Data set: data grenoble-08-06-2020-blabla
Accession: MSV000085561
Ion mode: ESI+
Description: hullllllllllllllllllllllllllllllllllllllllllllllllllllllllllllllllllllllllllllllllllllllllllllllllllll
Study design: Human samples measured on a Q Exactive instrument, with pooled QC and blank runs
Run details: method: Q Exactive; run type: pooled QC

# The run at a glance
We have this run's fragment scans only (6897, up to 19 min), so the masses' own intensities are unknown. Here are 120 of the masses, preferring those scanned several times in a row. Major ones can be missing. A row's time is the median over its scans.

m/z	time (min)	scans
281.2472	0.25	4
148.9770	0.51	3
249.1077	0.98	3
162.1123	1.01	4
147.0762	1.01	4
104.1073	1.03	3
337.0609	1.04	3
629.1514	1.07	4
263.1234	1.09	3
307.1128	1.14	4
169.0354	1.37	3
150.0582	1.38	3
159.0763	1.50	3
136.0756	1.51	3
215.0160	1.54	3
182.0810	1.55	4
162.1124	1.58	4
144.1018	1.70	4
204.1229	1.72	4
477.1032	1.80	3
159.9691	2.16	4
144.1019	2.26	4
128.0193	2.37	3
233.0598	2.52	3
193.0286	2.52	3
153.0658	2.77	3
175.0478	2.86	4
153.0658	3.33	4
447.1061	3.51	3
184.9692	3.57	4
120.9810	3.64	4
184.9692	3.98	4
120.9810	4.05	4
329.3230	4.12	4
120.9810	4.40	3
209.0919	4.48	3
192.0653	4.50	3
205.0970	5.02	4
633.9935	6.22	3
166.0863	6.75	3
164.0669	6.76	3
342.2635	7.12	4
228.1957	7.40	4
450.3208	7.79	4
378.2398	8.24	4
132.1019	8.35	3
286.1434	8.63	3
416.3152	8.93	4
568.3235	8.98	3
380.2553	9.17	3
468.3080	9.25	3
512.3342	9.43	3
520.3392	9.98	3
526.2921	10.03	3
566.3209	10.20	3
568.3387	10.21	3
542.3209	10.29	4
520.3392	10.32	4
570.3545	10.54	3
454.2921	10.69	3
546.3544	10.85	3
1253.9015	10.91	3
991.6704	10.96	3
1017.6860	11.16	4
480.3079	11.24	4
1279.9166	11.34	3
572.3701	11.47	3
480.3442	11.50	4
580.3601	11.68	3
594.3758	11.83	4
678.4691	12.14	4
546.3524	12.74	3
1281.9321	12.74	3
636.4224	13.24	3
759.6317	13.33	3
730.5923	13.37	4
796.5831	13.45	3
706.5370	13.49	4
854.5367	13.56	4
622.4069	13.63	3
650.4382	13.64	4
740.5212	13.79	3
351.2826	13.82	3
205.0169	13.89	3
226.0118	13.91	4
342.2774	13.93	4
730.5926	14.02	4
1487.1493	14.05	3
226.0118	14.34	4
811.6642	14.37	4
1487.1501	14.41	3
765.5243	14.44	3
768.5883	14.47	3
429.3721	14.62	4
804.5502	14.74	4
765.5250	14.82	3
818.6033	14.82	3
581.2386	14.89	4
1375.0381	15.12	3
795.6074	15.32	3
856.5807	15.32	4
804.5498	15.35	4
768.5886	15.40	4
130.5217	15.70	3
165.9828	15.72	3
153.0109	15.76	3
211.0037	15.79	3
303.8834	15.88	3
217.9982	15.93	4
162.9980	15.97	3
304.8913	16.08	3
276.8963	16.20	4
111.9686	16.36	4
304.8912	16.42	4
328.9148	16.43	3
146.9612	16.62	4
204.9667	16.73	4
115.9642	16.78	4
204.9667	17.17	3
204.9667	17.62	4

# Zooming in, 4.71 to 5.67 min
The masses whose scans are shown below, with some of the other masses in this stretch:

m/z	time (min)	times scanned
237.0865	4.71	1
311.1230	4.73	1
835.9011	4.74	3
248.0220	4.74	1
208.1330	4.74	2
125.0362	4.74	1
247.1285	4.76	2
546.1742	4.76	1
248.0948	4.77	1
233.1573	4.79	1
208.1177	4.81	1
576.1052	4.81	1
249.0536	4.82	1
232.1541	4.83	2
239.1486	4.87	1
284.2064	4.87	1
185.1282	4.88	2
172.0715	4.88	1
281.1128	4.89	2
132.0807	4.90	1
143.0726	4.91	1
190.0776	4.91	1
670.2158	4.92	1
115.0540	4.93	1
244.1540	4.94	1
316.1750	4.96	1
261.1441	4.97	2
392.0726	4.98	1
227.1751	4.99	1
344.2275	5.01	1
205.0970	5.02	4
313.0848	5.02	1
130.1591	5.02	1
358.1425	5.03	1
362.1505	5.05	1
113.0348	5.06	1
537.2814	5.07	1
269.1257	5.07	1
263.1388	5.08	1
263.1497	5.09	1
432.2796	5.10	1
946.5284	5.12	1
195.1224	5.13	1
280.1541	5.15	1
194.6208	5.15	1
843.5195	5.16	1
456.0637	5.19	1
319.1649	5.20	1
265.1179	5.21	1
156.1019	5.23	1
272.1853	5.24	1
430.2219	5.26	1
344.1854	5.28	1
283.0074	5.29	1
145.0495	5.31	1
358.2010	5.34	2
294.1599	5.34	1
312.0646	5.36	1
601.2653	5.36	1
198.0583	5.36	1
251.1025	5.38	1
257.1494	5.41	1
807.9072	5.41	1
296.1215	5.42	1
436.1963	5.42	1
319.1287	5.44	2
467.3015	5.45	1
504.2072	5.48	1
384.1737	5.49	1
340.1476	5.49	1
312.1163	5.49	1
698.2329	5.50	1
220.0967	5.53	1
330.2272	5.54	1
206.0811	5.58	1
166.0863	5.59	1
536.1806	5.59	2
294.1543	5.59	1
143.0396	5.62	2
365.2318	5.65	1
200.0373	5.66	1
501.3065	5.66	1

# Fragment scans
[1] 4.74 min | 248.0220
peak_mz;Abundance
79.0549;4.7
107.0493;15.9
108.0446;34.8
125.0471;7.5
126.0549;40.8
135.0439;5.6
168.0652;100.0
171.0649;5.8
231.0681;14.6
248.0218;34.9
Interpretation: Likely formula C8H9NO6S ([M+H]+, ion C8H10NO6S+). Confidence 0.99. Class: Organic sulfuric acids and derivatives.
Chance of each structure for C8H9NO6S [M+H]+:
(5-acetamido-2-hydroxyphenyl) hydrogen sulfate, CC(=O)Nc1ccc(O)c(OS(=O)(=O)O)c1 (0.27)
CC(=O)Nc1ccc(OS(=O)(=O)O)c(O)c1 (in silico) (0.04)
other (0.69)
Assigned peaks:
79.0549 C6H7+
107.0493 C7H7O+
108.0446 C6H6NO+
126.0549 C6H8NO2+
135.0439 C8H7O2+
168.0652 C8H10NO3+ loss of SO3
248.0218 C8H10NO6S+ (precursor)

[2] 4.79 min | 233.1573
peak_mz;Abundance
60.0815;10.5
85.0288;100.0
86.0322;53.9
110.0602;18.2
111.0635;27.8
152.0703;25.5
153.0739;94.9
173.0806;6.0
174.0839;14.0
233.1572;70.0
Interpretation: The ion is C11H22NO4+. The selected precursor is its M+1 isotope peak.

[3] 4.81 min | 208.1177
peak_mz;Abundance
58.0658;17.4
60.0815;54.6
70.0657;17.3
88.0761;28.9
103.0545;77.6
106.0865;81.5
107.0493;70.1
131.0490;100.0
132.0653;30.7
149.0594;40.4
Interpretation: Best ion formula, uncertain: C8H18NO5+. Confidence 0.68.
Chance of each structure for C8H17NO5 [M+H]+:
O=C(OCCCO)N(CCO)CCO (in silico) (0.15)
other (0.85)
Assigned peaks:
58.0658 C3H8N+
60.0815 C3H10N+
70.0657 C4H8N+
88.0761 C4H10NO+
106.0865 C4H12NO2+
107.0493 C7H7O+
132.0653 C5H10NO3+ loss of C3H8O2

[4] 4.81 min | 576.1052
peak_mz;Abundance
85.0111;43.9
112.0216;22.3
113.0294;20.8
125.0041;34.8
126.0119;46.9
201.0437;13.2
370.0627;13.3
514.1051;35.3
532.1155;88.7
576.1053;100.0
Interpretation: Likely formula C20H25N5O11S2 ([M+H]+, ion C20H26N5O11S2+). Confidence 0.92.
Assigned peaks:
85.0111 C4H5S+
112.0216 C5H6NS+
125.0041 C4H3N3S+•
126.0119 C4H4N3S+
576.1053 C20H26N5O11S2+ (precursor)

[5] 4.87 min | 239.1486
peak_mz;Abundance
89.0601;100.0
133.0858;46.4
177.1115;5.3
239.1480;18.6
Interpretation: Likely pentaethylene glycol, OCCOCCOCCOCCOCCO (C10H22O6, [M+H]+). Confidence 0.89. Class: Organooxygen compounds.
Chance of each structure for C10H22O6 [M+H]+:
pentaethylene glycol, OCCOCCOCCOCCOCCO (0.89)
other (0.11)
Assigned peaks:
89.0601 C4H9O2+
133.0858 C6H13O3+
177.1115 C8H17O4+ loss of C2H6O2
239.1480 C10H23O6+ (precursor)

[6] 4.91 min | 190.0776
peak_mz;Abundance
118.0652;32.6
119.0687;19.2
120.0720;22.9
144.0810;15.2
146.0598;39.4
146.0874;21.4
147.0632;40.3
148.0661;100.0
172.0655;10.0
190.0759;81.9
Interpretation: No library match. No formula scored well. Losses from the precursor: CO2 to 146.0874.

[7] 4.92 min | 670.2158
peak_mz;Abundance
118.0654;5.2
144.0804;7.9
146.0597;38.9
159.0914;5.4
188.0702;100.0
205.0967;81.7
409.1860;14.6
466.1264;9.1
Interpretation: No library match. No formula scored well. Small ions: 118.0654 C8H8N+.

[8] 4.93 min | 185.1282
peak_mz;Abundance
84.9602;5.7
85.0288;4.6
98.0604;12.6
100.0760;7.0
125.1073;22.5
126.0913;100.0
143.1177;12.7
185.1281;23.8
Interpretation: [M+H]+ of C9H16N2O2; best candidate, uncertain: N-[3-(2-oxopyrrolidin-1-yl)propyl]acetamide, CC(=O)NCCCN1CCCC1=O. Confidence 0.65.
Chance of each structure for C9H16N2O2 [M+H]+:
N-[3-(2-oxopyrrolidin-1-yl)propyl]acetamide, CC(=O)NCCCN1CCCC1=O (0.65)
other (0.35)
Assigned peaks:
85.0288 C4H5O2+
98.0604 C5H8NO+ loss of C4H9NO
100.0760 C5H10NO+ loss of C4H7NO
125.1073 C7H13N2+ loss of C2H4O2
126.0913 C7H12NO+ loss of C2H5NO
143.1177 C7H15N2O+ loss of C2H2O
185.1281 C9H17N2O2+ (precursor)

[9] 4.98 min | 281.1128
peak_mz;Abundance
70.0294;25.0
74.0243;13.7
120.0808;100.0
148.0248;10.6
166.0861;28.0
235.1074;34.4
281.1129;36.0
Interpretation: Likely Asp-Phe, NC(CC(=O)O)C(=O)NC(Cc1ccccc1)C(=O)O or a close isomer (C13H16N2O5, [M+H]+). Confidence 0.71. Class: Carboxylic acids and derivatives.
Assigned peaks:
70.0294 C3H4NO+
74.0243 C2H4NO2+
120.0808 C8H10N+
148.0248 C4H6NO5+
166.0861 C9H12NO2+
235.1074 C12H15N2O3+ loss of CH2O2
281.1129 C13H17N2O5+ (precursor)

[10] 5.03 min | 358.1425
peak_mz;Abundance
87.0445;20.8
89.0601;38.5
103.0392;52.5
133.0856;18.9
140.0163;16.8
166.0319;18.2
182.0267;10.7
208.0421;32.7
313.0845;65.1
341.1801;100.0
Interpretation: Likely formula C15H20N2O5S ([M+NH4]+, ion C15H24N3O5S+).

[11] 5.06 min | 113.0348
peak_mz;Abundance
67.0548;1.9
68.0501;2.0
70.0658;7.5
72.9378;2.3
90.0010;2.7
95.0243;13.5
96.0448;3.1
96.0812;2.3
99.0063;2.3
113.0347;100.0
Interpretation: Best ion formula, uncertain: C4H5N2O2+.

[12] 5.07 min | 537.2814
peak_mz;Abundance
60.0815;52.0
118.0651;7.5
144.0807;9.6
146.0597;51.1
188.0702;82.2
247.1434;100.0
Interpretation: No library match. No formula scored well. Small ions: 144.0807 C10H10N+, 118.0651 C8H8N+.

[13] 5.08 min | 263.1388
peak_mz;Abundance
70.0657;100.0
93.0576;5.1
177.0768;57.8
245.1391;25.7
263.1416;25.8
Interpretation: Likely Prolylyphenylalanine, O=C(O)C(Cc1ccccc1)NC(=O)C1CCCN1 or a close isomer (C14H18N2O3, [M+H]+). Confidence 0.73. Class: Carboxylic acids and derivatives.
Assigned peaks:
70.0657 C4H8N+
263.1416 C14H19N2O3+ (precursor)

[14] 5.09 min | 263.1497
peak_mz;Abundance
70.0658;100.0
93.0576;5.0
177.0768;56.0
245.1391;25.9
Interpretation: Likely formula C13H18N4O2 ([M+H]+, ion C13H19N4O2+). Confidence 0.90.
Assigned peaks:
70.0658 C4H8N+
177.0768 C8H9N4O+ loss of C5H10O

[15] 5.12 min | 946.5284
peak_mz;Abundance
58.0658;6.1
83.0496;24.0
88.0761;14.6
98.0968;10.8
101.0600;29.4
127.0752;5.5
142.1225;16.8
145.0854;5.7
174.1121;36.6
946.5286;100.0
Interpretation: Best ion formula, uncertain: C46H80N3O15S+. Confidence 0.54.
Chance of each structure for C46H79N3O15S [M+H]+:
COC1C(O)CC(=O)OC(C)CC=CC=CC(OC2CCC(N(C)C)C(C)O2)C(C)CC(CC2NC(C(=O)O)CS2)C1OC1OC(C)C(OC2CC(C)(O)C(O)C(C)O2)C(N(C)C)C1O (0.29)
other (0.71)
Assigned peaks:
58.0658 C3H8N+
83.0496 C5H7O+
88.0761 C4H10NO+
98.0968 C6H12N+
101.0600 C5H9O2+
127.0752 C7H11O2+
142.1225 C8H16NO+
145.0854 C7H13O3+
174.1121 C8H16NO3+
946.5286 C46H80N3O15S+ (precursor)

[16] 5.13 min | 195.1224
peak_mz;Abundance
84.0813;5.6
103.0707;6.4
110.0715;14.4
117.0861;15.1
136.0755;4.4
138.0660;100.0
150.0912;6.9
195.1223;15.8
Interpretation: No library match. No formula scored well. Small ions: 150.0912 C9H12NO+, 110.0715 C5H8N3+, 84.0813 C5H10N+.

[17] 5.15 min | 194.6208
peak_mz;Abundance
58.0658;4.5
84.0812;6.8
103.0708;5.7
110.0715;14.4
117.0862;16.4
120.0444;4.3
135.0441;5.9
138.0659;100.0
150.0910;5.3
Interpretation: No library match. No formula scored well.

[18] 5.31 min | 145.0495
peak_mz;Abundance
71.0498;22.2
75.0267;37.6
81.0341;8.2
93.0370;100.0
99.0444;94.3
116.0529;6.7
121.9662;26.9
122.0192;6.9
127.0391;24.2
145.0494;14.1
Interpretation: The ion is C6H9O4+. A better scan would help confirm this.

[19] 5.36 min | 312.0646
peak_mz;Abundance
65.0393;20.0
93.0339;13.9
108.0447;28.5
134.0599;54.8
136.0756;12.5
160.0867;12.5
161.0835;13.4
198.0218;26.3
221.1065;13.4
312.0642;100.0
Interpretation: [M+H]+ of C12H13N3O5S; best candidate, uncertain: N4-acetyl-5-hydroxysulfamethoxazole*, CC(=O)Nc1ccc(S(=O)(=O)Nc2cc(CO)on2)cc1. Confidence 0.62. Class: Benzene and substituted derivatives.
Chance of each structure for C12H13N3O5S [M+H]+:
N4-acetyl-5-hydroxysulfamethoxazole*, CC(=O)Nc1ccc(S(=O)(=O)Nc2cc(CO)on2)cc1 (0.62)
other (0.38)
Assigned peaks:
65.0393 C5H5+
93.0339 C6H5O+
108.0447 C6H6NO+
134.0599 C8H8NO+
136.0756 C8H10NO+
160.0867 C9H10N3+
161.0835 C10H11NO+•
198.0218 C8H8NO3S+
312.0642 C12H14N3O5S+ (precursor)

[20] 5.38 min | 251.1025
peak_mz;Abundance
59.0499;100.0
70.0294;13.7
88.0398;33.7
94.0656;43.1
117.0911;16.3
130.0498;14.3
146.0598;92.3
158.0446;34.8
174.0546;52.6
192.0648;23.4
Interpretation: Likely 2-acetamido-4-(2-aminophenyl)-4-oxobutanoic acid, CC(=O)NC(CC(=O)c1ccccc1N)C(=O)O (C12H14N2O4, [M+H]+). Confidence 0.70.
Chance of each structure for C12H14N2O4 [M+H]+:
2-acetamido-4-(2-aminophenyl)-4-oxobutanoic acid, CC(=O)NC(CC(=O)c1ccccc1N)C(=O)O (0.70)
other (0.30)
Assigned peaks:
59.0499 C3H7O+
70.0294 C3H4NO+
88.0398 C3H6NO2+
94.0656 C6H8N+
130.0498 C5H8NO3+
146.0598 C9H8NO+
158.0446 C6H8NO4+ loss of C6H7N
174.0546 C10H8NO2+ loss of C2H7NO2

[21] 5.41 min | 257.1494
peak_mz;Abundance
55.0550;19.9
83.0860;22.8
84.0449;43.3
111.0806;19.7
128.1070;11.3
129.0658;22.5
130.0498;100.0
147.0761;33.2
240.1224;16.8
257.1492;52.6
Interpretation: Likely formula C12H20N2O4 ([M+H]+, ion C12H21N2O4+). Confidence 0.74. Class: Carboxylic acids and derivatives.
Chance of each structure for C12H20N2O4 [M+H]+:
N(2)-[(2E)-3-methylhex-2-enoyl]-glutamine, CCCC(C)=CC(=O)NC(CCC(N)=O)C(=O)O (0.17)
5-amino-2-(hept-2-enoylamino)-5-oxopentanoic acid, CCCCC=CC(=O)NC(CCC(N)=O)C(=O)O (in silico) (0.06)
other (0.77)
Assigned peaks:
55.0550 C4H7+
83.0860 C6H11+
84.0449 C4H6NO+
111.0806 C7H11O+
128.1070 C7H14NO+
129.0658 C5H9N2O2+
130.0498 C5H8NO3+
147.0761 C5H11N2O3+
257.1492 C12H21N2O4+ (precursor)

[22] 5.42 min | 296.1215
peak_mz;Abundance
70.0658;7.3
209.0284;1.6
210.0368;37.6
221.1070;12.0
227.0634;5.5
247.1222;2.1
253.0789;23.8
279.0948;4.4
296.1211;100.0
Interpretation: [M+H]+ of C17H17N3S: c1ccc2c(c1)N=C(N1CCNCC1)c1ccccc1S2. Confidence 0.98. Class: Benzothiazepines.
Chance of each structure for C17H17N3S [M+H]+:
c1ccc2c(c1)N=C(N1CCNCC1)c1ccccc1S2 (0.98)
other (0.02)
Assigned peaks:
70.0658 C4H8N+
210.0368 C13H8NS+ loss of C4H10N2
221.1070 C15H13N2+ loss of C2H5NS
227.0634 C13H11N2S+ loss of C4H7N
279.0948 C17H15N2S+ loss of NH3
296.1211 C17H18N3S+ (precursor)

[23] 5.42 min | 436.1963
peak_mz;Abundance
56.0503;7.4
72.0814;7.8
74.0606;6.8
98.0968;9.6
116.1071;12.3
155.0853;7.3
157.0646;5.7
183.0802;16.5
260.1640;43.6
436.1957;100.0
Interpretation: The ion is C22H30NO8+. Confidence 1.00.
Assigned peaks:
56.0503 C3H6N+
72.0814 C4H10N+
74.0606 C3H8NO+
98.0968 C6H12N+
116.1071 C6H14NO+
155.0853 C12H11+
157.0646 C11H9O+
183.0802 C13H11O+
436.1957 C22H30NO8+ (precursor)

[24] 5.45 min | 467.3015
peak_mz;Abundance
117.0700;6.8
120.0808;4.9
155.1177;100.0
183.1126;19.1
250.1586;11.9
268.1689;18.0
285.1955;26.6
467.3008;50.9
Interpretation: [M+H]+ of C27H38N4O3; best candidate, uncertain: CC(C)C(C(=O)NC(Cc1ccccc1)CC(O)C(N)Cc1ccccc1)N1CCCNC1=O. Confidence 0.56. Class: Carboxylic acids and derivatives.
Chance of each structure for C27H38N4O3 [M+H]+:
CC(C)C(C(=O)NC(Cc1ccccc1)CC(O)C(N)Cc1ccccc1)N1CCCNC1=O (0.56)
other (0.44)
Assigned peaks:
117.0700 C9H9+
120.0808 C8H10N+
155.1177 C8H15N2O+
183.1126 C9H15N2O2+
268.1689 C16H20N4+•
467.3008 C27H39N4O3+ (precursor)

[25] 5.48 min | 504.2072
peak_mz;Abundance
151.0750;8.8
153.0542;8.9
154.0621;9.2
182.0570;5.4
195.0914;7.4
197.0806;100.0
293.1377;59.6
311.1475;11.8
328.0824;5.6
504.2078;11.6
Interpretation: Likely formula C22H30O12 ([M+NH4]+, ion C22H34NO12+). Confidence 0.94.
Assigned peaks:
151.0750 C9H11O2+
153.0542 C8H9O3+
197.0806 C10H13O4+
504.2078 C22H34NO12+ (precursor)

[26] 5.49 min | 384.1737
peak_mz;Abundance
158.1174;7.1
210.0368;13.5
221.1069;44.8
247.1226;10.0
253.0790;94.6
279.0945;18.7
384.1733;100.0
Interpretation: [M+H]+ of C21H25N3O2S: Quetiapine, OCCOCCN1CCN(C2=Nc3ccccc3Sc3ccccc32)CC1. Confidence 0.94. Class: Benzothiazepines.
Chance of each structure for C21H25N3O2S [M+H]+:
Quetiapine, OCCOCCN1CCN(C2=Nc3ccccc3Sc3ccccc32)CC1 (0.94)
other (0.06)
Assigned peaks:
158.1174 C8H16NO2+
210.0368 C13H8NS+
221.1069 C15H13N2+
247.1226 C17H15N2+
253.0790 C15H13N2S+
384.1733 C21H26N3O2S+ (precursor)

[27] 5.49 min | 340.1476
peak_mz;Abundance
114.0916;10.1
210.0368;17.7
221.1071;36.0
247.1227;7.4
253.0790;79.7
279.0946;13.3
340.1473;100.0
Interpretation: [M+H]+ of C19H21N3OS; best candidate, uncertain: Quetiapine Hydroxy Impurity, OCCN1CCN(C2=Nc3ccccc3Sc3ccccc32)CC1. Confidence 0.70. Class: Benzothiazepines.
Chance of each structure for C19H21N3OS [M+H]+:
Quetiapine Hydroxy Impurity, OCCN1CCN(C2=Nc3ccccc3Sc3ccccc32)CC1 (0.70)
[CH2-][S+]1C2=C(C=C=C2)C(N2CCN(CCO)CC2)=Nc2ccccc21 (in silico) (0.03)
other (0.27)
Assigned peaks:
114.0916 C6H12NO+
210.0368 C13H8NS+
221.1071 C15H13N2+
247.1227 C17H15N2+ loss of C2H7NOS
253.0790 C15H13N2S+ loss of C4H9NO
340.1473 C19H22N3OS+ (precursor)

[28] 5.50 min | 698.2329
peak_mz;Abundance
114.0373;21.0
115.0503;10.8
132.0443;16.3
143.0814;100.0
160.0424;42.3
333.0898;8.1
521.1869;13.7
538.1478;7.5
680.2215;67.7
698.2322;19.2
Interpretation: Best ion formula, uncertain: C29H40N5O13S+. Confidence 0.69. Class: Carboxylic acids and derivatives.
Assigned peaks:
114.0373 C5H8NS+
115.0503 C4H7N2O2+
132.0443 C8H6NO+
143.0814 C6H11N2O2+
160.0424 C6H10NO2S+
333.0898 C7H17N4O11+
521.1869 C27H29N4O5S+
698.2322 C29H40N5O13S+ (precursor)

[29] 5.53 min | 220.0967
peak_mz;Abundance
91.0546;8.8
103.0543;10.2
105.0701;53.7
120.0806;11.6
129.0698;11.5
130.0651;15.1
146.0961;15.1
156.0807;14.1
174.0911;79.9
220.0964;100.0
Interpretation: The ion is C12H14NO3+. Confidence 0.98. Class: Carboxylic acids and derivatives.
Assigned peaks:
91.0546 C7H7+
103.0543 C8H7+
105.0701 C8H9+
120.0806 C8H10N+
129.0698 C10H9+ loss of C2H5NO3
130.0651 C9H8N+ loss of C3H6O3
146.0961 C10H12N+ loss of C2H2O3
156.0807 C11H10N+ loss of CH2O2 + H2O
174.0911 C11H12NO+ loss of CH2O2
220.0964 C12H14NO3+ (precursor)

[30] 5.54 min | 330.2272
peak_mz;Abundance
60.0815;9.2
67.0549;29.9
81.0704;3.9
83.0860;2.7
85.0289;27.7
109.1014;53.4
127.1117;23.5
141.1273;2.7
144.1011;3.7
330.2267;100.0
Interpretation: Fragments are those of a acylcarnitine. Mass fits CAR 10:1;O, C17H31NO5, as [M+H]+.
Assigned peaks:
60.0815 C3H10N+
67.0549 C5H7+
81.0704 C6H9+
83.0860 C6H11+
85.0289 C4H5O2+
109.1014 C8H13+
127.1117 C8H15O+
141.1273 C9H17O+
330.2267 C17H32NO5+ (precursor)

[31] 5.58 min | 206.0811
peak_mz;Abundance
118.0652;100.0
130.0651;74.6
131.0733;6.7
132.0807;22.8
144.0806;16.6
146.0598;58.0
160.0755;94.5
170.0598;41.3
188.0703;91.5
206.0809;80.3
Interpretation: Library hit: Indolelactic acid; C11H11NO3; [M+H]+; c1ccc2[nH]cc(CC(O)C(=O)O)c2c1. Compound class: Organoheterocyclic compounds > Indoles and derivatives.
Assigned peaks:
118.0652 C8H8N+ loss of C3H4O3
130.0651 C9H8N+ indolylmethyl (quinolinium)
132.0807 C9H10N+ loss of C2H2O3
144.0806 C10H10N+ loss of CH2O3
146.0598 C9H8NO+ loss of C2H4O2
160.0755 C10H10NO+ loss of CH2O2
170.0598 C11H8NO+ loss of 2 H2O
188.0703 C11H10NO2+ loss of H2O
206.0809 C11H12NO3+ (precursor)

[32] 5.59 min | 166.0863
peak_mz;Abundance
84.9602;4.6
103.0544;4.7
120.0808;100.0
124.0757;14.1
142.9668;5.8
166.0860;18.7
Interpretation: The ion is C9H12NO2+. Confidence 1.00. Class: Carboxylic acids and derivatives.
Assigned peaks:
103.0544 C8H7+ loss of CH5NO2
120.0808 C8H10N+ loss of CH2O2
124.0757 C7H10NO+ loss of C2H2O
166.0860 C9H12NO2+ (precursor)

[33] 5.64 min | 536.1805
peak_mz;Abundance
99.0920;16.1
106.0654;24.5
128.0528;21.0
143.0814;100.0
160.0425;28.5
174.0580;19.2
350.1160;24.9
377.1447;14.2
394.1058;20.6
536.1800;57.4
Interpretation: [M+H]+ of C23H29N5O8S; a weak lead is CCN(CCNC(=O)NC(C(=O)NC1C(=O)N2C1SC(C)(C)C2C(=O)O)c1ccccc1)C(=O)C(=O)O or something close to it. Confidence 0.54.
Assigned peaks:
99.0920 C5H11N2+
106.0654 C7H8N+
128.0528 C6H10NS+
143.0814 C6H11N2O2+
160.0425 C6H10NO2S+
174.0580 C7H12NO2S+
377.1447 C21H21N4OS+
536.1800 C23H30N5O8S+ (precursor)

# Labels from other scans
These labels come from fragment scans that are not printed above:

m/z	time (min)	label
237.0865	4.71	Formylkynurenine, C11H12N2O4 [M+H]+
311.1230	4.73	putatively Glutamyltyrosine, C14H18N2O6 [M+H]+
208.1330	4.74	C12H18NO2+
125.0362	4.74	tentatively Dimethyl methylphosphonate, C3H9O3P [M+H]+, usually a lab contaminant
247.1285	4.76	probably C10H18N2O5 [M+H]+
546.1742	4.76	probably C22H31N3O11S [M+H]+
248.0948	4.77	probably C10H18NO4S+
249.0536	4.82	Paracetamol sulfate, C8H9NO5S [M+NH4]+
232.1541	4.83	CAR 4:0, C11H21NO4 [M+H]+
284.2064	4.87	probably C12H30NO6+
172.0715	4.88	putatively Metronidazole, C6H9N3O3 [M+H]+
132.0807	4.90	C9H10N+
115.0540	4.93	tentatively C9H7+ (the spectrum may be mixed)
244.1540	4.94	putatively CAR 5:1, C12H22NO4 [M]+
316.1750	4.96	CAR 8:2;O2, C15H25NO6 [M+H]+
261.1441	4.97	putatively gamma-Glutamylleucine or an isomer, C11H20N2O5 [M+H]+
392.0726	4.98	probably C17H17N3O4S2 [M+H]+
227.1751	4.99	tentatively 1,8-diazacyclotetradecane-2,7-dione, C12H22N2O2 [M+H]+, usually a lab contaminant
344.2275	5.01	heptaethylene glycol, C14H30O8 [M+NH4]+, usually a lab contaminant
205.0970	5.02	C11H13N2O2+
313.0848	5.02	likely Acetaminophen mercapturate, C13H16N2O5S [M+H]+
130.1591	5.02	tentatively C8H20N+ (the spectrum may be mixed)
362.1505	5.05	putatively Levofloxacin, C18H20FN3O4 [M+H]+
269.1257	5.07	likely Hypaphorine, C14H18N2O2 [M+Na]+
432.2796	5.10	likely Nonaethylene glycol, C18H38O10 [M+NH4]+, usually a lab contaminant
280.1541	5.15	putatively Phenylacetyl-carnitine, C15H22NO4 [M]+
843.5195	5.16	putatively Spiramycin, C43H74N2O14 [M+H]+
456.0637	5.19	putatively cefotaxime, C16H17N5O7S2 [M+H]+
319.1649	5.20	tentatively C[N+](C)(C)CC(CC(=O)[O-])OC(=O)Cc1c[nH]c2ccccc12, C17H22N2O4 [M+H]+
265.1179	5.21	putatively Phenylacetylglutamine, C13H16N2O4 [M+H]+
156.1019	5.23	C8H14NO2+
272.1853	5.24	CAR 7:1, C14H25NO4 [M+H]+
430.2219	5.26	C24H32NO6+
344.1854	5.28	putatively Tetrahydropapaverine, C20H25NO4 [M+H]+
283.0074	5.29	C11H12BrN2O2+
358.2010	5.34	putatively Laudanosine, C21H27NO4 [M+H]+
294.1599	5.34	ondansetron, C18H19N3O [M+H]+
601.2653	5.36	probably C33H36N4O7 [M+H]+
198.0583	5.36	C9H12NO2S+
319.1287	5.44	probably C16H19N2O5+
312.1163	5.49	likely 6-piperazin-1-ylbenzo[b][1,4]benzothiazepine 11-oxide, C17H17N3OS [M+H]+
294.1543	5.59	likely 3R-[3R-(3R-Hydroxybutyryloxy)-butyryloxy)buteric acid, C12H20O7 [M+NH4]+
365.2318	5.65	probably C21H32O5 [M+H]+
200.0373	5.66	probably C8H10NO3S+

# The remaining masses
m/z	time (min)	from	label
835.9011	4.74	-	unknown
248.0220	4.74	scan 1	probably C8H9NO6S [M+H]+
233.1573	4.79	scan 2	perhaps an isotope peak of C11H22NO4+
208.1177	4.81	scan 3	tentatively C8H18NO5+
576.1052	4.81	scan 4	probably C20H25N5O11S2 [M+H]+
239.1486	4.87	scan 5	likely pentaethylene glycol, C10H22O6 [M+H]+, usually a lab contaminant
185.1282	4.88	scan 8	tentatively N-[3-(2-oxopyrrolidin-1-yl)propyl]acetamide, C9H16N2O2 [M+H]+
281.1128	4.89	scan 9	likely Asp-Phe or an isomer, C13H16N2O5 [M+H]+
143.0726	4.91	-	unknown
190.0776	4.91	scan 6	unknown
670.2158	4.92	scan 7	unknown
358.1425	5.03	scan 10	probably C15H20N2O5S [M+NH4]+
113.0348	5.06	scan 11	tentatively C4H5N2O2+
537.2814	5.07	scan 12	unknown
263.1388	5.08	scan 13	likely Prolylyphenylalanine or an isomer, C14H18N2O3 [M+H]+
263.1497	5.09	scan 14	probably C13H18N4O2 [M+H]+
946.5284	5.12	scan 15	tentatively C46H80N3O15S+
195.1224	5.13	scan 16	unknown
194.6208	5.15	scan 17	unknown
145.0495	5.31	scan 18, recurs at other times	probably C6H9O4+ (perhaps background, or a peak's tail)
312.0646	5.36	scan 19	probably C12H13N3O5S [M+H]+
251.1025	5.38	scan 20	likely 2-acetamido-4-(2-aminophenyl)-4-oxobutanoic acid, C12H14N2O4 [M+H]+
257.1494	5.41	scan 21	probably C12H20N2O4 [M+H]+
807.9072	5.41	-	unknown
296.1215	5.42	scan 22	c1ccc2c(c1)N=C(N1CCNCC1)c1ccccc1S2, C17H17N3S [M+H]+
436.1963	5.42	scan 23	C22H30NO8+
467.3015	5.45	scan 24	tentatively CC(C)C(C(=O)NC(Cc1ccccc1)CC(O)C(N)Cc1ccccc1)N1CCCNC1=O, C27H38N4O3 [M+H]+
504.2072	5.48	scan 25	probably C22H30O12 [M+NH4]+
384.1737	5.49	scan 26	Quetiapine, C21H25N3O2S [M+H]+
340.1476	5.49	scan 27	tentatively Quetiapine Hydroxy Impurity, C19H21N3OS [M+H]+
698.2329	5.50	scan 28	tentatively C29H40N5O13S+
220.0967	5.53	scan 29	C12H14NO3+
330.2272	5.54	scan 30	CAR 10:1;O, C17H31NO5 [M+H]+
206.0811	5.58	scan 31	putatively Indolelactic acid, C11H11NO3 [M+H]+
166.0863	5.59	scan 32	C9H12NO2+
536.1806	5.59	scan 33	tentatively CCN(CCNC(=O)NC(C(=O)NC1C(=O)N2C1SC(C)(C)C2C(=O)O)c1ccccc1)C(=O)C(=O)O or an isomer, C23H29N5O8S [M+H]+
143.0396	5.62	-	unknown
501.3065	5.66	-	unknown